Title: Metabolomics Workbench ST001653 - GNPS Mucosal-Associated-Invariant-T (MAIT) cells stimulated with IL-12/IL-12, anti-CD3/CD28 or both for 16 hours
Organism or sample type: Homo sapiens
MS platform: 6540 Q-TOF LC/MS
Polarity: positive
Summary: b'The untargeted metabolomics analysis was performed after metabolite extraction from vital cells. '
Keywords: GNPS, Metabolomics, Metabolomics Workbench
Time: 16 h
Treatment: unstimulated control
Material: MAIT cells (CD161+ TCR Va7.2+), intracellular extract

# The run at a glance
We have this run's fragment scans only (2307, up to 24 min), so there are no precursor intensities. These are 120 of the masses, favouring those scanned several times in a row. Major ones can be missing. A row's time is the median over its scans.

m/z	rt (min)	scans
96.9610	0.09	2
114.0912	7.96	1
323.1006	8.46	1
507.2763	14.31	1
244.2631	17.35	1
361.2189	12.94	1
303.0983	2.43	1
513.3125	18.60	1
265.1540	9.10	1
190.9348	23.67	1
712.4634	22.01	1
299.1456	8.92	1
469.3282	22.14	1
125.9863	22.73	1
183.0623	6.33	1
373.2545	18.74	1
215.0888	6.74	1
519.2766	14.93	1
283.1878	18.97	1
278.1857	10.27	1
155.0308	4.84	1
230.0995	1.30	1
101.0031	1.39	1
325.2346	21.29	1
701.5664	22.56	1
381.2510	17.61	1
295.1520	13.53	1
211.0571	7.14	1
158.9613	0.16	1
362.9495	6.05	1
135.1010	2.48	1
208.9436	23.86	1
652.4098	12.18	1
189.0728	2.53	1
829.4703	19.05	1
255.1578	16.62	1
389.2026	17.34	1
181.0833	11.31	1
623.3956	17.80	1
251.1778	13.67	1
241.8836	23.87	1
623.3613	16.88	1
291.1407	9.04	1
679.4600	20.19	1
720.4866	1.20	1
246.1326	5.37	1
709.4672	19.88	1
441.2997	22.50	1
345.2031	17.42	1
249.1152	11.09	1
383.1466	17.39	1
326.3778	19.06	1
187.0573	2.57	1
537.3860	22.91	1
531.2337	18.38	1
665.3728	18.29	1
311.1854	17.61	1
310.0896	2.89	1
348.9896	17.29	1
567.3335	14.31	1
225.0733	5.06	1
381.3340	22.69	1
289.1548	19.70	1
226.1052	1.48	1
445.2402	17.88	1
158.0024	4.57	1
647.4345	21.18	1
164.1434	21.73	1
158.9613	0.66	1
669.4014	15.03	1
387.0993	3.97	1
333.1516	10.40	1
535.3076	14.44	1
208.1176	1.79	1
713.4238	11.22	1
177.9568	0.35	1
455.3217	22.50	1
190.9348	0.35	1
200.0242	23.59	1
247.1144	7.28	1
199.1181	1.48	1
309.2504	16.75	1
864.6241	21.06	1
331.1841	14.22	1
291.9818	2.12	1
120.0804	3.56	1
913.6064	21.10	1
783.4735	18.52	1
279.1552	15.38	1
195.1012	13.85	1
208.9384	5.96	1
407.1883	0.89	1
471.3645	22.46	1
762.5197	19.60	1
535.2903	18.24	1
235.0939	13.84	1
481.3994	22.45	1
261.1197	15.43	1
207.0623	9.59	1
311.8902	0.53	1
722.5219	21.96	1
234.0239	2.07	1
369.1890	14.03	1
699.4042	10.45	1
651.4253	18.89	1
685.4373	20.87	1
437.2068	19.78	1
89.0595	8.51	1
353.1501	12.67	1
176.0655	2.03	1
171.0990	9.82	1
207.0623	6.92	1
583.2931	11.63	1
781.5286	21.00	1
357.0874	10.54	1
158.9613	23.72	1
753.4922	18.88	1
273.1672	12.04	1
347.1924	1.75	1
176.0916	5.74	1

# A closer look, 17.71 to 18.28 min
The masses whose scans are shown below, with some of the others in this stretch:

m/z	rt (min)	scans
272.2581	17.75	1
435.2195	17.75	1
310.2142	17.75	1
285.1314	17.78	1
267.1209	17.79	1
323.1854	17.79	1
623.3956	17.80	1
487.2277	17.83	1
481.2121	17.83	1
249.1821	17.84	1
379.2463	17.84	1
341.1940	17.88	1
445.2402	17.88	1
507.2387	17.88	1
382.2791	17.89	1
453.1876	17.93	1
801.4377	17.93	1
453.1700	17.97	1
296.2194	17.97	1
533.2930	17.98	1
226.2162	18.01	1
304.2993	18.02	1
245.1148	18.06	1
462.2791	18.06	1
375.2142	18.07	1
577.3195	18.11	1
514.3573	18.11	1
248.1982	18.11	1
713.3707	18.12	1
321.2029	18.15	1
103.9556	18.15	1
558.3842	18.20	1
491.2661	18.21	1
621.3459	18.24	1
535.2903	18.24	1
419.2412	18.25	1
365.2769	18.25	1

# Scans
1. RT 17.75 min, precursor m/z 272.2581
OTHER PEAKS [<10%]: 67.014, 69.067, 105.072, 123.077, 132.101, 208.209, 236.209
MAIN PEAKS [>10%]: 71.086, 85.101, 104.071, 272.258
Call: Ion formula C16H34NO2+; adduct and structure open. Confidence 1.00.
Annotated peaks: 272.258 = C16H34NO2+ (precursor) | 104.071 = C4H10NO2+ (C12H24 lost) | 85.101 = C6H13+ (C10H21NO2 lost) | 71.086 = C5H11+

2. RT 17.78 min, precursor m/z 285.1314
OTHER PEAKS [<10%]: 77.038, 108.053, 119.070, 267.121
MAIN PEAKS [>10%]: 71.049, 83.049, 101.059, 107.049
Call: Likely formula C14H20O6 ([M+H]+, ion C14H21O6+). Confidence 0.98. Likely class: Fatty Acyls.
Candidates for C14H20O6 [M+H]+, with the chance of each: 18% O=C(CCc1ccc(O)cc1)OCC(CO)(CO)CO (in silico) | 82% other
Annotated peaks: 267.121 = C14H19O5+ (H2O lost) | 119.070 = C5H11O3+ (C9H10O3 lost) | 107.049 = C7H7O+ (C7H14O5 lost) | 101.059 = C5H9O2+ (C9H12O4 lost) | 83.049 = C5H7O+ | 71.049 = C4H7O+

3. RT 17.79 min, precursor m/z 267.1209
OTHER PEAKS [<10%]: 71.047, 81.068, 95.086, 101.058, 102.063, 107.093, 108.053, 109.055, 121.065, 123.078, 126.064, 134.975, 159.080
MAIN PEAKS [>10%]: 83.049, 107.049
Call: Ion formula C14H19O5+; adduct and structure open. Confidence 0.99.
Annotated peaks: 121.065 = C8H9O+ (C6H10O4 lost) | 107.049 = C7H7O+ (C7H12O4 lost) | 83.049 = C5H7O+ (C9H12O4 lost)

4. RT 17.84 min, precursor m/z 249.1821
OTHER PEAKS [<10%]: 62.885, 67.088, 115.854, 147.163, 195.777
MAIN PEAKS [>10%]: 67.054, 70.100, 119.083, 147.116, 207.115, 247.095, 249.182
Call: Tentative composition C14H26NaO2+. Confidence 0.66.
Candidates for C14H26O2 [M+Na]+, with the chance of each: 49% 1,1-Diethoxy-3,7-dimethyl-2,6-octadiene, CCOC(C=C(C)CCC=C(C)C)OCC | 51% other
Annotated peaks: 249.182 = C14H26NaO2+ (precursor) | 147.116 = C11H15+ | 67.054 = C5H7+ (C9H19NaO2 lost)

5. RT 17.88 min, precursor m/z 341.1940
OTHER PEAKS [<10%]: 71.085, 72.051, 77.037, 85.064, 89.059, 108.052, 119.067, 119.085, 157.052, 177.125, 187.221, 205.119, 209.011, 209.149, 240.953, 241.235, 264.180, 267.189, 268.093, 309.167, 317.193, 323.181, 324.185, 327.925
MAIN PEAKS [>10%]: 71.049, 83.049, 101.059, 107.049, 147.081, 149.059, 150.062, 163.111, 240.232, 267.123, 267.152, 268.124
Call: Likely formula C18H28O6 ([M+H]+, ion C18H29O6+). Confidence 0.92. Likely class: Benzene and substituted derivatives.
Candidates for C18H28O6 [M+H]+, with the chance of each: 21% CC(C)(C)c1cc(CCC(=O)OCC(CO)(CO)CO)ccc1O (in silico) | 79% other
Annotated peaks: 267.123 = C14H19O5+ (C4H10O lost) | 163.111 = C11H15O+ (C7H14O5 lost) | 149.059 = C9H9O2+ (C9H20O4 lost) | 147.081 = C10H11O+ (C8H18O5 lost) | 119.085 = C9H11+ | 107.049 = C7H7O+ | 101.059 = C5H9O2+ | 89.059 = C4H9O2+ | 85.064 = C5H9O+ | 83.049 = C5H7O+ | 71.085 = C5H11+ | 71.049 = C4H7O+

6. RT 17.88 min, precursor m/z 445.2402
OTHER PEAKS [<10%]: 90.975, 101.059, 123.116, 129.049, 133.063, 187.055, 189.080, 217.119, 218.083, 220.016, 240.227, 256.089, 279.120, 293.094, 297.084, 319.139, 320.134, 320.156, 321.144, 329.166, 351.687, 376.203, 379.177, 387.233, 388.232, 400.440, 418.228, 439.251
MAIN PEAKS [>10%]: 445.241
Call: Precursor loses HCN to 418.228. By mass alone: 123.116 C9H15+. Formula: undetermined. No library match.

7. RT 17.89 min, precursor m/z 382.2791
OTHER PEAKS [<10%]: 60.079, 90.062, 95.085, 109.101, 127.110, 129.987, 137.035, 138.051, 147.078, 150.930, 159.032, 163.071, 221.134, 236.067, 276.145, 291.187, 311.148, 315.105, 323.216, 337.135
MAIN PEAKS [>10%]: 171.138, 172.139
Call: By mass alone: 171.138 C10H19O2+, 109.101 C8H13+. Tentative formulas, best first: C18H40NO7+, score 0.19. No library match.

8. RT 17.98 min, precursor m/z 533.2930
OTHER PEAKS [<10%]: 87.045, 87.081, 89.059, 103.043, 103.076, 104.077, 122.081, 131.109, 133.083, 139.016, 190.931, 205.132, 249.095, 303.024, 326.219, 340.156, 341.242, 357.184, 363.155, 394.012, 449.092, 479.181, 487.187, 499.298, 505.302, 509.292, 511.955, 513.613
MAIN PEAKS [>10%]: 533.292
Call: Tentative composition C24H46NaO11+. This spectrum alone may not be enough to confirm it.

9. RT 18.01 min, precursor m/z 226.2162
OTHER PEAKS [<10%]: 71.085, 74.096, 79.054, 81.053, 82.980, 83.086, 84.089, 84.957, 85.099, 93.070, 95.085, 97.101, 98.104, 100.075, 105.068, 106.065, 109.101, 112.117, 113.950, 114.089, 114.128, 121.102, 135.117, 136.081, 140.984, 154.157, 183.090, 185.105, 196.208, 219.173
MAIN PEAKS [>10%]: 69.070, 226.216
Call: Ion formula C14H28NO+; adduct and structure open. Confidence 1.00.
Annotated peaks: 226.216 = C14H28NO+ (precursor) | 114.128 = C7H16N+ (C7H12O lost) | 109.101 = C8H13+ (C6H15NO lost) | 100.075 = C5H10NO+ (C9H18 lost) | 97.101 = C7H13+ (C7H15NO lost) | 95.085 = C7H11+ (C7H17NO lost) | 93.070 = C7H9+ | 83.086 = C6H11+ (C8H17NO lost) | 79.054 = C6H7+ | 74.096 = C4H12N+ (C10H16O lost) | 71.085 = C5H11+ (C9H17NO lost) | 69.070 = C5H9+ (C9H19NO lost)

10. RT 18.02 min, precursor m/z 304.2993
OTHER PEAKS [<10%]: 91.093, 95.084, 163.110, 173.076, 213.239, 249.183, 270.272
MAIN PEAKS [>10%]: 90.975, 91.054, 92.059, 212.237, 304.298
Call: [M]+ of C21H38N: Benzododecinium, CCCCCCCCCCCC[N+](C)(C)Cc1ccccc1, or an isomer much like it. Confidence 0.90. Likely class: Benzene and substituted derivatives. This scan alone may not settle the call.
Annotated peaks: 304.298 = C21H38N+ (precursor) | 212.237 = C14H30N+ (C7H8 lost) | 95.084 = C7H11+ | 91.054 = C7H7+

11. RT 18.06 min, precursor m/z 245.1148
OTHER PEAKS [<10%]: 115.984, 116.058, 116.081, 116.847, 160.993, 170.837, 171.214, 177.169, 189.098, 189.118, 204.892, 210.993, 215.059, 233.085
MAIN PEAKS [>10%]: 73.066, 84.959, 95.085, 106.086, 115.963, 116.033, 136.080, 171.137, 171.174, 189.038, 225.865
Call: By mass alone: 106.086 C4H12NO2+, 95.085 C7H11+. Formula: undetermined. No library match.

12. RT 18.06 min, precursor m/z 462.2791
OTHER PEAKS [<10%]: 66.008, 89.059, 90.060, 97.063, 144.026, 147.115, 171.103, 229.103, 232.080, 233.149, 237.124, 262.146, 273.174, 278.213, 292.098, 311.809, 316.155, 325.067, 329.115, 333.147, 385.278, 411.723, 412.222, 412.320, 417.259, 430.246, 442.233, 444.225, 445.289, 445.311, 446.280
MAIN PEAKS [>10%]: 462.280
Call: Precursor loses CH3NO to 417.259. By mass alone: 89.059 C4H9O2+. Commonly read as 89.059 (polyethylene glycol unit), though other structures fit. Formula: undetermined. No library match.

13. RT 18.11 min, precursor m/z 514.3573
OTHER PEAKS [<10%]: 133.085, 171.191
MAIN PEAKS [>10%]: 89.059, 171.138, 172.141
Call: [M+NH4]+ of C24H48O10; best candidate, uncertain: CCCCCCCC(=O)OCCOCCOCCOCCOCCOCCOCCOCCO. Confidence 0.69. Likely class: Fatty Acyls.
Candidates for C24H48O10 [M+NH4]+, with the chance of each: 69% CCCCCCCC(=O)OCCOCCOCCOCCOCCOCCOCCOCCO | 31% other
Annotated peaks: 171.138 = C10H19O2+ | 133.085 = C6H13O3+ | 89.059 = C4H9O2+

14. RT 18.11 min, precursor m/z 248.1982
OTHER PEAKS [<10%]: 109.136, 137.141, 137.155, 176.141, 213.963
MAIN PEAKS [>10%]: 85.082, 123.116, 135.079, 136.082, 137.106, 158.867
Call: Tentative composition C14H27NNaO+. This ion alone may not settle the call. Confidence 0.88.
Annotated peaks: 176.141 = C10H19NNa+ (C4H8O lost) | 135.079 = C7H12NaO+ (C7H15N lost) | 123.116 = C9H15+ (C5H12NNaO lost)

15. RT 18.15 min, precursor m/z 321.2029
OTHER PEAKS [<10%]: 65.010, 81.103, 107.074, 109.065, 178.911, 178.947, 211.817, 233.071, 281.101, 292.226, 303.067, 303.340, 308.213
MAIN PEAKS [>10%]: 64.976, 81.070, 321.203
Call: By mass alone: 109.065 C7H9O+, 81.070 C6H9+. Formula: undetermined. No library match.

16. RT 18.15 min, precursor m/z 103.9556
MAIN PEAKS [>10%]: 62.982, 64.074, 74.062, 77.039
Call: Likely inorganic or metal-containing ion. This scan alone may not settle the call. Confidence 0.73.

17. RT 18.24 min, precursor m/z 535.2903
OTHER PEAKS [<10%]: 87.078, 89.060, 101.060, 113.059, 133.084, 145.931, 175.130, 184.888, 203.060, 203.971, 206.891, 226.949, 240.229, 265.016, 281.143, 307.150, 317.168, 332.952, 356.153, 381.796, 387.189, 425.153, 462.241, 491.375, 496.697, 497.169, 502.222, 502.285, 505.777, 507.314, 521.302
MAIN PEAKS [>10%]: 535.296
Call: By mass alone: 101.060 C5H9O2+, 89.060 C4H9O2+. Commonly read as 89.060 (polyethylene glycol unit), though other structures fit. Formula: undetermined. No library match.

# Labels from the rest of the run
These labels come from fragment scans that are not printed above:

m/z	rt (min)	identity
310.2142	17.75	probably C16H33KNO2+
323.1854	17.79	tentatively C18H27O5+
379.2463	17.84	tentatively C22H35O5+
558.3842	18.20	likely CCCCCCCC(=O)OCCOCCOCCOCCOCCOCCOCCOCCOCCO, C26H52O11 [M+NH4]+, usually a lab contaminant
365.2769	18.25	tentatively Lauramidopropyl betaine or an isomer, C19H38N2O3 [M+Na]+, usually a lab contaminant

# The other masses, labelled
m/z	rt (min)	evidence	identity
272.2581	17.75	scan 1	C16H34NO2+
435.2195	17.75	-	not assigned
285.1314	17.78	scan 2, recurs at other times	probably C14H20O6 [M+H]+ (perhaps background, or a peak's tail)
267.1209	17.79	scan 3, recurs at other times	C14H19O5+ (perhaps background, or a peak's tail)
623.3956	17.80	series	likely a PEG-type polymer or detergent, in a series 44.026 Da apart in neutral mass
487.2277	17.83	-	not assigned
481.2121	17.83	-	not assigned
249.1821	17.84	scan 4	tentatively C14H26NaO2+
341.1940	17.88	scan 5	probably C18H28O6 [M+H]+
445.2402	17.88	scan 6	not assigned
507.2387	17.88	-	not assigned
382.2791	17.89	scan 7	not assigned
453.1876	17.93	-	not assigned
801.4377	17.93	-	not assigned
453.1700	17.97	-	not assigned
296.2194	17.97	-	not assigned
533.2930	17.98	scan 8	tentatively C24H46NaO11+
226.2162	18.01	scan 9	C14H28NO+
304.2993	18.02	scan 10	likely Benzododecinium or an isomer, C21H38N [M]+, usually a lab contaminant
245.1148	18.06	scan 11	not assigned
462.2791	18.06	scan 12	not assigned
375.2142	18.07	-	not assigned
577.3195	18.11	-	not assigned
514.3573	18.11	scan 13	tentatively CCCCCCCC(=O)OCCOCCOCCOCCOCCOCCOCCOCCO, C24H48O10 [M+NH4]+, usually a lab contaminant
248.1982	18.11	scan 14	tentatively C14H27NNaO+
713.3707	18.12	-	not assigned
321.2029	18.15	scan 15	not assigned
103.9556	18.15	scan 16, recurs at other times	probably an inorganic or metal-containing ion (perhaps background, or a peak's tail)
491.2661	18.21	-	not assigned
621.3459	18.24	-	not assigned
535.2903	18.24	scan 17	not assigned
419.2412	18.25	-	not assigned